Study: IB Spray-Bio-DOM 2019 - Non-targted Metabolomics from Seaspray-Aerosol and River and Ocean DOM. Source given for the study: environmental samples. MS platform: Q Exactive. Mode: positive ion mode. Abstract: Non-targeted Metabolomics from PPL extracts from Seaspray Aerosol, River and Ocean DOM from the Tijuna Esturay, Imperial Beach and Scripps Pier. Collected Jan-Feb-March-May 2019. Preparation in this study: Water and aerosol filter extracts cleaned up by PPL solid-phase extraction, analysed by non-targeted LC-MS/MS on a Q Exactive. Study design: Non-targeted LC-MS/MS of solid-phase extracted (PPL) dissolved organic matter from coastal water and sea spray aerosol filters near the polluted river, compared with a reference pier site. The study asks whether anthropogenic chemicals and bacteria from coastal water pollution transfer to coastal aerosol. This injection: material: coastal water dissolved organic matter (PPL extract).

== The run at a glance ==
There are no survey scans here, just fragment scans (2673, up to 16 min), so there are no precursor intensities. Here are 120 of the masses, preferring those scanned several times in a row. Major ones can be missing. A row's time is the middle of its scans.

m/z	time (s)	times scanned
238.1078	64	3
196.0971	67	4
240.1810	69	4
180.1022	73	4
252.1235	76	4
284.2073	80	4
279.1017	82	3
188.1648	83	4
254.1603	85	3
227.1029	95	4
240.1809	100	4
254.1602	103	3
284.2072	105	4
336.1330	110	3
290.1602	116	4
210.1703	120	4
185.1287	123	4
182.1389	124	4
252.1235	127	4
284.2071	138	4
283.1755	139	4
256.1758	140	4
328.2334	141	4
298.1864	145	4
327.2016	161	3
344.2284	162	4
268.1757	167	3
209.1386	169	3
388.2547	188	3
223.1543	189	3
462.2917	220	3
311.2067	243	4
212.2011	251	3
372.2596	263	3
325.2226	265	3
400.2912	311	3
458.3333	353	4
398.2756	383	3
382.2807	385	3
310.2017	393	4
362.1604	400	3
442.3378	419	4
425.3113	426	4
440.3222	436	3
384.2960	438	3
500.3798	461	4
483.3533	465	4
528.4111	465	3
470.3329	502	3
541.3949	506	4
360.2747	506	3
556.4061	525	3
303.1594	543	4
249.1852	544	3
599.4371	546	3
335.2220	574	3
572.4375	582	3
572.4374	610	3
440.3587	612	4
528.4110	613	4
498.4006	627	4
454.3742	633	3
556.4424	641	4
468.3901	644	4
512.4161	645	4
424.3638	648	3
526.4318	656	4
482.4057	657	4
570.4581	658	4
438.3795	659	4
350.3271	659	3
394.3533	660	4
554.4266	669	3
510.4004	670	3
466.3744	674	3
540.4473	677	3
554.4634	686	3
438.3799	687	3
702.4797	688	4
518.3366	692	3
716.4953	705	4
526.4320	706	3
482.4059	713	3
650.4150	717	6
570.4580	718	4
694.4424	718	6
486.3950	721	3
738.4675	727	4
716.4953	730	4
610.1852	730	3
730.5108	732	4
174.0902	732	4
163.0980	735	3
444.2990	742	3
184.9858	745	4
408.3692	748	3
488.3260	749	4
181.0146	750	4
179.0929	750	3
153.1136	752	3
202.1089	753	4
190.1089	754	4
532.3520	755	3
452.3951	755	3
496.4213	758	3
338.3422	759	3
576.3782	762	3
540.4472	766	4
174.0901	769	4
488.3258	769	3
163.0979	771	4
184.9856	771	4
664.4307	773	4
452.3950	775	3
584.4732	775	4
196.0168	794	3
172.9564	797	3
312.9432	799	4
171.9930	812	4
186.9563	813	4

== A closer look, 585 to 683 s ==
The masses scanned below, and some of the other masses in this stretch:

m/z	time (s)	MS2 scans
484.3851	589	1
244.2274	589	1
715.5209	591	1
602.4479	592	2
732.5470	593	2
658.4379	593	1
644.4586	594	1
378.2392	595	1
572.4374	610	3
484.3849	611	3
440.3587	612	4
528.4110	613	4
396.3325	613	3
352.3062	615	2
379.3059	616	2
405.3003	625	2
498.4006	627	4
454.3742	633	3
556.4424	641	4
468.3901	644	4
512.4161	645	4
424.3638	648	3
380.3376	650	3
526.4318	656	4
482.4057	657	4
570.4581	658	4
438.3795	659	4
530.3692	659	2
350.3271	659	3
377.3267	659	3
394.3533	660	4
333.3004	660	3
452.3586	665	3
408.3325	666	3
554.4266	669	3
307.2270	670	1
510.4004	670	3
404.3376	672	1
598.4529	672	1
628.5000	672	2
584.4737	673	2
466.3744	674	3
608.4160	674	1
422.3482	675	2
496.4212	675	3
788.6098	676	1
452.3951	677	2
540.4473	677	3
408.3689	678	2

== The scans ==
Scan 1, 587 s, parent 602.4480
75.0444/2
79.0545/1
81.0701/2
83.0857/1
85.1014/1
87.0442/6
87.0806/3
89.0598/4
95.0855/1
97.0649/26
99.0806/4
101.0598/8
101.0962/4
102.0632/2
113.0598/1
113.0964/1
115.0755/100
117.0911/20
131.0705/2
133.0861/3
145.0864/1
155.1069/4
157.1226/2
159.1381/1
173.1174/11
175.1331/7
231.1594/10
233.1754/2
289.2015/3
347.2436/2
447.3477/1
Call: Likely formula C29H60O11 ([M+NH4]+, ion C29H64NO11+). Estimated probability 0.71.
Chance of each structure for C29H60O11 [M+NH4]+: CC(O)COC(C)COC(C)COC(C)COC(C)COC(C)COC(C)COC(C)COC(C)COCCO (in silico), p=0.06 | CC(CO)OCC(C)OCC(C)OCC(C)OCC(C)OCC(C)OCC(C)OCC(C)OCC(C)OCCO (in silico), p=0.05 | CCOCC(O)COC(C)COC(C)COC(C)COC(C)COC(C)COC(C)COC(C)COC(C)CO, p=0.04 | CC(O)COC(C)COC(C)COC(C)COC(C)COC(C)COC(C)COC(C)COC(C)COC(C)O (in silico), p=0.03 | not listed, p=0.82
Assigned peaks: 87.0442: C4H7O2+ | 97.0649: C6H9O+ | 101.0598: C5H9O2+ | 115.0755: C6H11O2+ | 117.0911: C6H13O2+ | 155.1069: C9H15O2+ | 173.1174: C9H17O3+ | 175.1331: C9H19O3+ | 231.1594: C12H23O4+

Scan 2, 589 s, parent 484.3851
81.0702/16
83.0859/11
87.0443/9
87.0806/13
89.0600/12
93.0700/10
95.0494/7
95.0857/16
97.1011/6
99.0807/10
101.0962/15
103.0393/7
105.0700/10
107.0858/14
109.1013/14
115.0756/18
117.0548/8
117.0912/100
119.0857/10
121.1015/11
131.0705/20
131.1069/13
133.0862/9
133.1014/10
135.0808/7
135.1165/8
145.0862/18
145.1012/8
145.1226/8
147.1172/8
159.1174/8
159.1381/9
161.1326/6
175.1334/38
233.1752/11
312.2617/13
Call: Likely formula C24H50O8 ([M+NH4]+, ion C24H54NO8+). Estimated probability 0.87. Class: Organooxygen compounds. This scan alone may not settle the call.
Chance of each structure for C24H50O8 [M+NH4]+: CCCCCCCCCCOCCOCCOCCOCCOCCOCCOCCO, p=0.40 | not listed, p=0.60
Assigned peaks: 81.0702: C6H9+ | 83.0859: C6H11+ | 87.0443: C4H7O2+ | 87.0806: C5H11O+ | 89.0600: C4H9O2+ | 93.0700: C7H9+ | 95.0494: C6H7O+ | 95.0857: C7H11+ | 97.1011: C7H13+ | 99.0807: C6H11O+ | 101.0962: C6H13O+ | 103.0393: C4H7O3+ | 105.0700: C8H9+ | 107.0858: C8H11+ | 109.1013: C8H13+ | 115.0756: C6H11O2+ | 117.0548: C5H9O3+ | 117.0912: C6H13O2+ | 119.0857: C9H11+ | 121.1015: C9H13+ | 131.0705: C6H11O3+ | 131.1069: C7H15O2+ | 133.0862: C6H13O3+ | 133.1014: C10H13+ | 135.0808: C9H11O+ | 135.1165: C10H15+ | 145.0862: C7H13O3+ | 145.1012: C11H13+ | 145.1226: C8H17O2+ | 147.1172: C11H15+ | 159.1174: C12H15+ | 159.1381: C9H19O2+ | 161.1326: C12H17+ | 175.1334: C9H19O3+ | 233.1752: C12H25O4+

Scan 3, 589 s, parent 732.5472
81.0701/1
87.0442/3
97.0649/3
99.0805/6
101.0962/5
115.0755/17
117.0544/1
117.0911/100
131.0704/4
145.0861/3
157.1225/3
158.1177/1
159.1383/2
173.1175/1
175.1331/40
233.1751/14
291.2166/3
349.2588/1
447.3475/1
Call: Likely PPG (12), CC(O)COC(C)COC(C)COC(C)COC(C)COC(C)COC(C)COC(C)COC(C)COC(C)COC(C)COC(C)CO (C36H74O13, [M+NH4]+). Estimated probability 0.89. Class: Organooxygen compounds.
Chance of each structure for C36H74O13 [M+NH4]+: PPG (12), CC(O)COC(C)COC(C)COC(C)COC(C)COC(C)COC(C)COC(C)COC(C)COC(C)COC(C)COC(C)CO, p=0.89 | not listed, p=0.11
Assigned peaks: 99.0805: C6H11O+ | 101.0962: C6H13O+ | 115.0755: C6H11O2+ | 117.0911: C6H13O2+ | 175.1331: C9H19O3+ | 233.1751: C12H25O4+

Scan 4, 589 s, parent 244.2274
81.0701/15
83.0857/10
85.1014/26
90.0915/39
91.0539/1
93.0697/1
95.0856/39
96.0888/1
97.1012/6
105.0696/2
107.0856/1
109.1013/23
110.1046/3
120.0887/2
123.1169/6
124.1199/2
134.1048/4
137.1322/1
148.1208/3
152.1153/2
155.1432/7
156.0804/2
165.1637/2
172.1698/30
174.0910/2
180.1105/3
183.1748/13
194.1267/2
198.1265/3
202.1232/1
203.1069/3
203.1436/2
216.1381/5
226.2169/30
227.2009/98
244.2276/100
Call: Tentatively N-(3-hydroxypropyl)undecanamide, CCCCCCCCCCC(=O)NCCCO or a related isomer (C14H29NO2, [M+H]+). Estimated probability 0.52. Class: Organonitrogen compounds.
Assigned peaks: 81.0701: C6H9+ | 83.0857: C6H11+ (loss of C8H19NO2) | 85.1014: C6H13+ (loss of C8H17NO2) | 90.0915: C4H12NO+ (loss of C10H18O) | 95.0856: C7H11+ | 97.1012: C7H13+ (loss of C7H17NO2) | 109.1013: C8H13+ | 123.1169: C9H15+ | 155.1432: C10H19O+ (loss of C4H11NO) | 172.1698: C10H22NO+ (loss of C4H8O) | 183.1748: C12H23O+ (loss of C2H7NO) | 226.2169: C14H28NO+ (loss of H2O) | 227.2009: C14H27O2+ (loss of NH3) | 244.2276: C14H30NO2+ (precursor)

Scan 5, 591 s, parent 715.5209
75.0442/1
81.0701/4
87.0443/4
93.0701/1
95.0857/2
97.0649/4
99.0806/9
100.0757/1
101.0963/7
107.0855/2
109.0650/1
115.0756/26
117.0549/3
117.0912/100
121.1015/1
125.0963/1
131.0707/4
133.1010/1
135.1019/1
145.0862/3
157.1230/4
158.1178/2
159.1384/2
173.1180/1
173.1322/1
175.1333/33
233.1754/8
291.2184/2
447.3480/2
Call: Elutes with scan 3, and together they fit one molecule, C36H74O13, as [M+NH4]+ there and [M+H]+ here. Tentatively PPG (12), CC(O)COC(C)COC(C)COC(C)COC(C)COC(C)COC(C)COC(C)COC(C)COC(C)COC(C)COC(C)CO (C36H74O13, [M+H]+). Estimated probability 0.68. Class: Organooxygen compounds.
Chance of each structure for C36H74O13 [M+H]+: PPG (12), CC(O)COC(C)COC(C)COC(C)COC(C)COC(C)COC(C)COC(C)COC(C)COC(C)COC(C)COC(C)CO, p=0.68 | not listed, p=0.32
Assigned peaks: 81.0701: C6H9+ | 97.0649: C6H9O+ | 99.0806: C6H11O+ | 101.0963: C6H13O+ | 115.0756: C6H11O2+ | 117.0912: C6H13O2+ | 157.1230: C9H17O2+ | 175.1333: C9H19O3+ | 233.1754: C12H25O4+

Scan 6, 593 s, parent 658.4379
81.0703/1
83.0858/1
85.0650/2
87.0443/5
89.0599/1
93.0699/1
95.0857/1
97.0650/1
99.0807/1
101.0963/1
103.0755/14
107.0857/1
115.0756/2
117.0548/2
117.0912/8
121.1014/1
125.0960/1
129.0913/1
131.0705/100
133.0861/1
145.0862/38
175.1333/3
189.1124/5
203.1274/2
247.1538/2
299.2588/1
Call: Likely formula C31H60O13 ([M+NH4]+, ion C31H64NO13+). Estimated probability 0.86. Class: Carboxylic acids and derivatives.
Assigned peaks: 87.0443: C4H7O2+ | 103.0755: C5H11O2+ | 117.0912: C6H13O2+ | 131.0705: C6H11O3+ | 145.0862: C7H13O3+ | 189.1124: C9H17O4+

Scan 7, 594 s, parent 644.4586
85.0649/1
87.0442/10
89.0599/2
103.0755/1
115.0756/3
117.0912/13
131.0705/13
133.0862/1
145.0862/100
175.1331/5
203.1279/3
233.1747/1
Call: Likely formula C31H62O12 ([M+NH4]+, ion C31H66NO12+). Estimated probability 0.87.
Assigned peaks: 87.0442: C4H7O2+ | 117.0912: C6H13O2+ | 131.0705: C6H11O3+ | 145.0862: C7H13O3+ | 175.1331: C9H19O3+

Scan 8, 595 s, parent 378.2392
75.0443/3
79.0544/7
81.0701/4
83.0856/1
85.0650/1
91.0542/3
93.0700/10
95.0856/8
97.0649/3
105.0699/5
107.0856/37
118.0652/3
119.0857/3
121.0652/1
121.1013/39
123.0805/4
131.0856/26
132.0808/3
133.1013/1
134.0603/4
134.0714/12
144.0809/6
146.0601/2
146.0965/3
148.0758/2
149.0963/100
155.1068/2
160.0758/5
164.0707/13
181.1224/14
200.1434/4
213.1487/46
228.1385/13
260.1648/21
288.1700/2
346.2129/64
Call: Best ion formula, uncertain: C20H32N3O4+. Estimated probability 0.77.
Assigned peaks: 79.0544: C6H7+ | 81.0701: C6H9+ | 93.0700: C7H9+ | 95.0856: C7H11+ | 105.0699: C8H9+ | 107.0856: C8H11+ | 121.1013: C9H13+ | 123.0805: C8H11O+ | 131.0856: C10H11+ | 134.0603: C8H8NO+ | 134.0714: C7H8N3+ | 144.0809: C10H10N+ | 149.0963: C10H13O+ | 160.0758: C10H10NO+ | 164.0707: C9H10NO2+ | 181.1224: C11H17O2+ (loss of C9H15N3O2) | 213.1487: C12H21O3+ (loss of C8H11N3O) | 228.1385: C15H18NO+ (loss of C5H14N2O3) | 260.1648: C16H22NO2+ (loss of C4H10N2O2) | 346.2129: C19H28N3O3+ (loss of CH4O)

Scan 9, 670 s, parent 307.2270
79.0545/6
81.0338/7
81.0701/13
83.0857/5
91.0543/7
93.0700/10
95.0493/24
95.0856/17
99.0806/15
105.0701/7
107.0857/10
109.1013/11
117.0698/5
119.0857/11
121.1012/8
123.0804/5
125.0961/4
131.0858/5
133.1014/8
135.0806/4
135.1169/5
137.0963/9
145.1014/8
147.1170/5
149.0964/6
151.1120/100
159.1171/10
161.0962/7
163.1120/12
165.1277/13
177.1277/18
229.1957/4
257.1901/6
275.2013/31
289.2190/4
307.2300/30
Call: The ion is C19H31O3+. Estimated probability 0.99.
Chance of each structure for C19H30O3 [M+H]+: methyl 9-(5-pentylfuran-2-yl)non-8-enoate, CCCCCc1ccc(C=CCCCCCCC(=O)OC)o1, p=0.08 | CCC=CCC1C(=O)C=CC1CCCCCCCC(=O)OC, p=0.04 | not listed, p=0.88
Assigned peaks: 79.0545: C6H7+ | 81.0338: C5H5O+ | 81.0701: C6H9+ | 83.0857: C6H11+ | 91.0543: C7H7+ | 93.0700: C7H9+ | 95.0493: C6H7O+ | 95.0856: C7H11+ | 99.0806: C6H11O+ | 105.0701: C8H9+ | 107.0857: C8H11+ | 109.1013: C8H13+ (loss of C11H18O3) | 117.0698: C9H9+ (loss of C10H22O3) | 119.0857: C9H11+ (loss of C10H20O3) | 121.1012: C9H13+ (loss of C10H18O3) | 123.0804: C8H11O+ (loss of C11H20O2) | 131.0858: C10H11+ (loss of C9H20O3) | 133.1014: C10H13+ (loss of C9H18O3) | 135.0806: C9H11O+ (loss of C10H20O2) | 135.1169: C10H15+ (loss of C9H16O3) | 137.0963: C9H13O+ (loss of C10H18O2) | 145.1014: C11H13+ (loss of C8H18O3) | 147.1170: C11H15+ (loss of C8H16O3) | 149.0964: C10H13O+ (loss of C9H18O2) | 151.1120: C10H15O+ (loss of C9H16O2) | 159.1171: C12H15+ (loss of C7H16O3) | 161.0962: C11H13O+ (loss of C8H18O2) | 163.1120: C11H15O+ (loss of C8H16O2) | 165.1277: C11H17O+ (loss of C8H14O2) | 177.1277: C12H17O+ (loss of C7H14O2) | 229.1957: C17H25+ (loss of C2H6O3) | 257.1901: C18H25O+ | 275.2013: C18H27O2+ (loss of CH4O) | 307.2300: C19H31O3+ (precursor)

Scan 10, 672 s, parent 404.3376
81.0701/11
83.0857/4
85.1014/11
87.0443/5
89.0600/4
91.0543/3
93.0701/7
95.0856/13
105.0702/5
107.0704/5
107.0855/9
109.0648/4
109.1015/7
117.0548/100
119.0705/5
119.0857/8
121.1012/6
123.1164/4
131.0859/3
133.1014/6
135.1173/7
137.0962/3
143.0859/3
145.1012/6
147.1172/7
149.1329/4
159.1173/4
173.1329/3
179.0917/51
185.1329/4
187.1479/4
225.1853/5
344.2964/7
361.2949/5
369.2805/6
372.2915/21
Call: The ion is C22H46NO5+. Another ion of the same compound would help confirm this. Estimated probability 0.93.
Assigned peaks: 81.0701: C6H9+ | 85.1014: C6H13+ | 87.0443: C4H7O2+ | 93.0701: C7H9+ | 95.0856: C7H11+ | 105.0702: C8H9+ | 107.0704: C4H11O3+ | 107.0855: C8H11+ | 109.1015: C8H13+ | 117.0548: C5H9O3+ | 119.0705: C5H11O3+ | 119.0857: C9H11+ | 121.1012: C9H13+ | 123.1164: C9H15+ | 133.1014: C10H13+ | 135.1173: C10H15+ | 145.1012: C11H13+ | 147.1172: C11H15+ | 179.0917: C7H15O5+ | 187.1479: C14H19+ | 361.2949: C20H41O5+ (loss of C2H5N)

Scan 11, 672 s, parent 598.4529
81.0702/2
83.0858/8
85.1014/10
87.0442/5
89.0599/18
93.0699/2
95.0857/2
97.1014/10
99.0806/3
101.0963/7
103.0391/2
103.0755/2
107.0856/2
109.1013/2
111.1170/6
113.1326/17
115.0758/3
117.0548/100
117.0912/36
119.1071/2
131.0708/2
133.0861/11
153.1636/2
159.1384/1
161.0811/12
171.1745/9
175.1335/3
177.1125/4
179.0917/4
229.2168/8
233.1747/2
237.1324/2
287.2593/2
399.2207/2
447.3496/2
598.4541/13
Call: Tentatively CCCCCCCCCCCCCOCCOCCOCCOCCOCCOCCOCCOCC(=O)OC or a related isomer (C30H60O10, [M+NH4]+). Estimated probability 0.58. Class: Carboxylic acids and derivatives.
Assigned peaks: 83.0858: C6H11+ | 85.1014: C6H13+ | 87.0442: C4H7O2+ | 89.0599: C4H9O2+ | 97.1014: C7H13+ | 101.0963: C6H13O+ | 111.1170: C8H15+ | 113.1326: C8H17+ | 117.0548: C5H9O3+ | 117.0912: C6H13O2+ | 133.0861: C6H13O3+ | 161.0811: C7H13O4+ | 171.1745: C11H23O+ | 177.1125: C8H17O4+ | 179.0917: C7H15O5+ | 229.2168: C14H29O2+ | 598.4541: C30H64NO10+ (precursor)

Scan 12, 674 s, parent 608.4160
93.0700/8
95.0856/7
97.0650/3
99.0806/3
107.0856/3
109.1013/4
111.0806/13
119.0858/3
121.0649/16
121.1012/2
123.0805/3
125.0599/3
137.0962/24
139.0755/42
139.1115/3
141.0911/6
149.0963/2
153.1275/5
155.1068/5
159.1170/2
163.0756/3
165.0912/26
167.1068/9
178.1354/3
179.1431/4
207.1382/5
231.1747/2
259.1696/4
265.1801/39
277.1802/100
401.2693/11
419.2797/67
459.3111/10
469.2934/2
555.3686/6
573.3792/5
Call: Likely formula C34H54O8 ([M+NH4]+, ion C34H58NO8+). Estimated probability 0.82.
Assigned peaks: 93.0700: C7H9+ | 95.0856: C7H11+ | 111.0806: C7H11O+ | 121.0649: C8H9O+ | 137.0962: C9H13O+ | 139.0755: C8H11O2+ | 141.0911: C8H13O2+ | 153.1275: C10H17O+ | 155.1068: C9H15O2+ | 165.0912: C10H13O2+ | 167.1068: C10H15O2+ | 179.1431: C12H19O+ | 207.1382: C13H19O2+ | 265.1801: C16H25O3+ | 277.1802: C17H25O3+ | 401.2693: C25H37O4+ | 419.2797: C25H39O5+ (loss of C9H19NO3) | 459.3111: C28H43O5+ (loss of C6H15NO3) | 555.3686: C34H51O6+ (loss of 2 H2O + NH3) | 573.3792: C34H53O7+ (loss of H2O + NH3)

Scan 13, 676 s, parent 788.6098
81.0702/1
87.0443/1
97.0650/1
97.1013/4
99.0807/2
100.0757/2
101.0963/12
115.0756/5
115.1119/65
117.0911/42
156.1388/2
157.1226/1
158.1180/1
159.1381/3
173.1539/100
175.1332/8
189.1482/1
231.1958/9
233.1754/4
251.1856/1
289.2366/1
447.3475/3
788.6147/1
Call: Likely formula C40H82O13 ([M+NH4]+, ion C40H86NO13+). Estimated probability 0.88. Class: Organooxygen compounds.
Chance of each structure for C40H82O13 [M+NH4]+: CCCCOCC(C)OCC(C)OCC(C)OCC(C)OCC(C)OCC(C)OCC(C)OCC(C)OCC(C)OCC(C)OCC(C)OCC(C)O, p=0.49 | CCCCOC(C)COC(C)COC(C)COC(C)COC(C)COC(C)COC(C)COC(C)COC(C)COC(C)COC(C)COC(C)CO, p=0.15 | not listed, p=0.36
Assigned peaks: 97.1013: C7H13+ | 101.0963: C6H13O+ | 115.0756: C6H11O2+ | 115.1119: C7H15O+ | 117.0911: C6H13O2+ | 173.1539: C10H21O2+ | 175.1332: C9H19O3+ | 231.1958: C13H27O3+ | 788.6147: C40H86NO13+ (precursor)

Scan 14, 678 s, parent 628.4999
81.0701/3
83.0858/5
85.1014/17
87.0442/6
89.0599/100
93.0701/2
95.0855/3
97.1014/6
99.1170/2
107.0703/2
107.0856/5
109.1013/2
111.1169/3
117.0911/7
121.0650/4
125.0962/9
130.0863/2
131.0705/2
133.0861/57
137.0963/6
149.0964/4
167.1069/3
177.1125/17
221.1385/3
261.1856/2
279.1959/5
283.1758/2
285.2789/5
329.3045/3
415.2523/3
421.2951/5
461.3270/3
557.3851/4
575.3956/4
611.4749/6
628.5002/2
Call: Likely formula C32H66O10 ([M+NH4]+, ion C32H70NO10+). Estimated probability 0.94. Class: Organooxygen compounds.
Assigned peaks: 83.0858: C6H11+ | 85.1014: C6H13+ | 87.0442: C4H7O2+ | 89.0599: C4H9O2+ | 97.1014: C7H13+ | 107.0856: C8H11+ | 117.0911: C6H13O2+ | 121.0650: C8H9O+ | 125.0962: C8H13O+ | 133.0861: C6H13O3+ | 137.0963: C9H13O+ | 177.1125: C8H17O4+ | 279.1959: C17H27O3+ | 285.2789: C18H37O2+ | 611.4749: C32H67O10+ (loss of NH3) | 628.5002: C32H70NO10+ (precursor)

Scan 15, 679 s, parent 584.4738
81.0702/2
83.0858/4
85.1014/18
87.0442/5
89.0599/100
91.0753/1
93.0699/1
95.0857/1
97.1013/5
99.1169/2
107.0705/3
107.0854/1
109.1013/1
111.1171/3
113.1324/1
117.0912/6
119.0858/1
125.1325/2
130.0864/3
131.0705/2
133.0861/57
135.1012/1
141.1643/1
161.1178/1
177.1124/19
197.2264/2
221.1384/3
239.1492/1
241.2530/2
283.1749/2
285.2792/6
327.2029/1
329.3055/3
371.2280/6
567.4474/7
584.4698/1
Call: Tentatively CCCCCCCCCCCCCCOCCOCCOCCOCCOCCOCCOCCOCCO or a related isomer (C30H62O9, [M+NH4]+). Estimated probability 0.53. Class: Organooxygen compounds.
Chance of each structure for C30H62O9 [M+NH4]+: CCCCCCCCCCCCCCOCCOCCOCCOCCOCCOCCOCCOCCO, p=0.45 | not listed, p=0.55
Assigned peaks: 83.0858: C6H11+ | 85.1014: C6H13+ | 87.0442: C4H7O2+ | 89.0599: C4H9O2+ | 97.1013: C7H13+ | 117.0912: C6H13O2+ | 133.0861: C6H13O3+ | 177.1124: C8H17O4+ | 285.2792: C18H37O2+ | 371.2280: C16H35O9+ | 567.4474: C30H63O9+ (loss of NH3) | 584.4698: C30H66NO9+ (precursor)

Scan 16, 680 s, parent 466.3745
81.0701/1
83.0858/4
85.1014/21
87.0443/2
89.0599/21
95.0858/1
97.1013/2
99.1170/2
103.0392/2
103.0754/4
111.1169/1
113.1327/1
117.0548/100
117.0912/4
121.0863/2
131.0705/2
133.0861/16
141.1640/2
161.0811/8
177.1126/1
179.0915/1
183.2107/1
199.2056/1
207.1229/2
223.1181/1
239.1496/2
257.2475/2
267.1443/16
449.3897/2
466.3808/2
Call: Tentatively CCCCCCCCCCCCCOCCOCCOCCOCCOCC(=O)OC or a related isomer (C24H48O7, [M+NH4]+). Estimated probability 0.62. Class: Carboxylic acids and derivatives.
Assigned peaks: 83.0858: C6H11+ | 85.1014: C6H13+ | 117.0548: C5H9O3+ | 161.0811: C7H13O4+ | 267.1443: C11H23O7+ (loss of C13H29N)

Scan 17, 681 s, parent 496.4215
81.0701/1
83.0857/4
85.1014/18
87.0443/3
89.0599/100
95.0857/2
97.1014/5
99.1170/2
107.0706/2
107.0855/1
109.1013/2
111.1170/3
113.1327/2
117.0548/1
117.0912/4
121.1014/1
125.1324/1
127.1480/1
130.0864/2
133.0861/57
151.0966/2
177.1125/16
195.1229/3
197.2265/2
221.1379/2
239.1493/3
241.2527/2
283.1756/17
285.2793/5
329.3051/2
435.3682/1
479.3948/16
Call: Tentatively 3,6,9,12,15,18-Hexaoxadotriacontan-1-ol, CCCCCCCCCCCCCCOCCOCCOCCOCCOCCOCCO or a related isomer (C26H54O7, [M+NH4]+). Estimated probability 0.52. Class: Organooxygen compounds.
Chance of each structure for C26H54O7 [M+NH4]+: 3,6,9,12,15,18-Hexaoxadotriacontan-1-ol, CCCCCCCCCCCCCCOCCOCCOCCOCCOCCOCCO, p=0.46 | not listed, p=0.54
Assigned peaks: 83.0857: C6H11+ | 85.1014: C6H13+ | 97.1014: C7H13+ | 117.0912: C6H13O2+ | 283.1756: C12H27O7+ | 479.3948: C26H55O7+ (loss of NH3)

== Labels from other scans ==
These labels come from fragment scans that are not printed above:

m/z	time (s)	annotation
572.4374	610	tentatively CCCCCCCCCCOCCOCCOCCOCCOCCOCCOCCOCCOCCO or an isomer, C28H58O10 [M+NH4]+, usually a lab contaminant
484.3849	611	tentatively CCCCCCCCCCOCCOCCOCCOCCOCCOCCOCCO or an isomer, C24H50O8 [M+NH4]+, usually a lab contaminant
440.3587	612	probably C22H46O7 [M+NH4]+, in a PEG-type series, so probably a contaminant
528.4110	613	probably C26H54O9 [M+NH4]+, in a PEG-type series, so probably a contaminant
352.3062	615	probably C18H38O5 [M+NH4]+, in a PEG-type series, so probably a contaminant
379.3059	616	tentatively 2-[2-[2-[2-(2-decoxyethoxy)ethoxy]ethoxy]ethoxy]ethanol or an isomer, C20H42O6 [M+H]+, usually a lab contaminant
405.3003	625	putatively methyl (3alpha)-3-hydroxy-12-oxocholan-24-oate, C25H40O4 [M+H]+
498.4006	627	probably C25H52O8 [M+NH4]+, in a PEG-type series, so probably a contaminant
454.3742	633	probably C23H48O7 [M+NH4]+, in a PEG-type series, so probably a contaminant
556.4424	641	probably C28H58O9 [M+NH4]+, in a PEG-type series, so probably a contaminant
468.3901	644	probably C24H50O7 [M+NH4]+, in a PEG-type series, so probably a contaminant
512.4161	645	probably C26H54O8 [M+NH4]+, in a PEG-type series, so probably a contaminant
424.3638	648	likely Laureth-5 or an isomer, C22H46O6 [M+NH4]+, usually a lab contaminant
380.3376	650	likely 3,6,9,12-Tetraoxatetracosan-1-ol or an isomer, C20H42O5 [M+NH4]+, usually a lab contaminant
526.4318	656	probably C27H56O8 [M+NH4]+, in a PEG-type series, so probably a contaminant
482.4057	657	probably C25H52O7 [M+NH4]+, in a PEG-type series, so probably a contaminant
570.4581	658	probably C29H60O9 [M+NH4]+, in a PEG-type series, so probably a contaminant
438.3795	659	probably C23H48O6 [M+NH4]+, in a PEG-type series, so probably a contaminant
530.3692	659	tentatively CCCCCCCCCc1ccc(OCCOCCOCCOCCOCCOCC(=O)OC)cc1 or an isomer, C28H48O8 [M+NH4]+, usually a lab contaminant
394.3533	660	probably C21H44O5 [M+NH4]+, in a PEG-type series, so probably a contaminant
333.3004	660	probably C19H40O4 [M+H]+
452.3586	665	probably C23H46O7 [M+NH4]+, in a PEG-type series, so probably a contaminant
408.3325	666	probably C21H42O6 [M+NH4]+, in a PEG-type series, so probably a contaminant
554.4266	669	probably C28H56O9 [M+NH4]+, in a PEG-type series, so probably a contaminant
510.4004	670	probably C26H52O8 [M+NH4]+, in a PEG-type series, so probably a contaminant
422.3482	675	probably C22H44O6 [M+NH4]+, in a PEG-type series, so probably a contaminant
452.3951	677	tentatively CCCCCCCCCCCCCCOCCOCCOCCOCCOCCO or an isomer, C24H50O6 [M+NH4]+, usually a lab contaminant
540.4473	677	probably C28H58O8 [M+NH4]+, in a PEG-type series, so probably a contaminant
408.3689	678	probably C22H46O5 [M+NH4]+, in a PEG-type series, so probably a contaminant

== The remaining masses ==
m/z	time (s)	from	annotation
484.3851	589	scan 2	probably C24H50O8 [M+NH4]+, in a PEG-type series, so probably a contaminant
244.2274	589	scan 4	tentatively N-(3-hydroxypropyl)undecanamide or an isomer, C14H29NO2 [M+H]+
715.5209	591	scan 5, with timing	probably [M+H]+ of the molecule that gives 732.5470 (likely PPG (12)), usually a lab contaminant
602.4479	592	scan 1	probably C29H60O11 [M+NH4]+, in a PEG-type series, so probably a contaminant
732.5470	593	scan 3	likely PPG (12), C36H74O13 [M+NH4]+, usually a lab contaminant
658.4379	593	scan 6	probably C31H60O13 [M+NH4]+
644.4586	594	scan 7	probably C31H62O12 [M+NH4]+
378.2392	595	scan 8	tentatively C20H32N3O4+
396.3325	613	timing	probably [M+NH4]+ of the molecule that gives 379.3059 (C20H42O6), usually a lab contaminant
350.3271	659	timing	probably [M+NH4]+ of the molecule that gives 333.3004 (C19H40O4)
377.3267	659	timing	probably [M+H]+ of the molecule that gives 394.3533 (C21H44O5), in a PEG-type series, so probably a contaminant
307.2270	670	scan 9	C19H31O3+
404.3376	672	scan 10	probably C22H46NO5+
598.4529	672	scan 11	tentatively CCCCCCCCCCCCCOCCOCCOCCOCCOCCOCCOCCOCC(=O)OC or an isomer, C30H60O10 [M+NH4]+, usually a lab contaminant
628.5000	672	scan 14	probably C32H66O10 [M+NH4]+, in a PEG-type series, so probably a contaminant
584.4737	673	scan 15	tentatively CCCCCCCCCCCCCCOCCOCCOCCOCCOCCOCCOCCOCCO or an isomer, C30H62O9 [M+NH4]+, usually a lab contaminant
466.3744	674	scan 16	tentatively CCCCCCCCCCCCCOCCOCCOCCOCCOCC(=O)OC or an isomer, C24H48O7 [M+NH4]+, usually a lab contaminant
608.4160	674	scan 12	probably C34H54O8 [M+NH4]+
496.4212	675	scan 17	tentatively 3,6,9,12,15,18-Hexaoxadotriacontan-1-ol or an isomer, C26H54O7 [M+NH4]+, usually a lab contaminant
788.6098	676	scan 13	probably C40H82O13 [M+NH4]+

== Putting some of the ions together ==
- At 593 s, 2 masses probably come from one molecule, likely PPG (12) (C36H74O13), usually a lab contaminant: 732.5470 [M+NH4]+ and 715.5209 [M+H]+.
- At 616 s, 2 masses probably come from one molecule, tentatively 2-[2-[2-[2-(2-decoxyethoxy)ethoxy]ethoxy]ethoxy]ethanol or an isomer (C20H42O6), usually a lab contaminant: 379.3059 [M+H]+ and 396.3325 [M+NH4]+.
- At 660 s, 2 masses probably come from one molecule, C21H44O5, in a PEG-type series, so probably a contaminant: 394.3533 [M+NH4]+ and 377.3267 [M+H]+.
- At 660 s, 2 masses probably come from one molecule, C19H40O4: 333.3004 [M+H]+ and 350.3271 [M+NH4]+.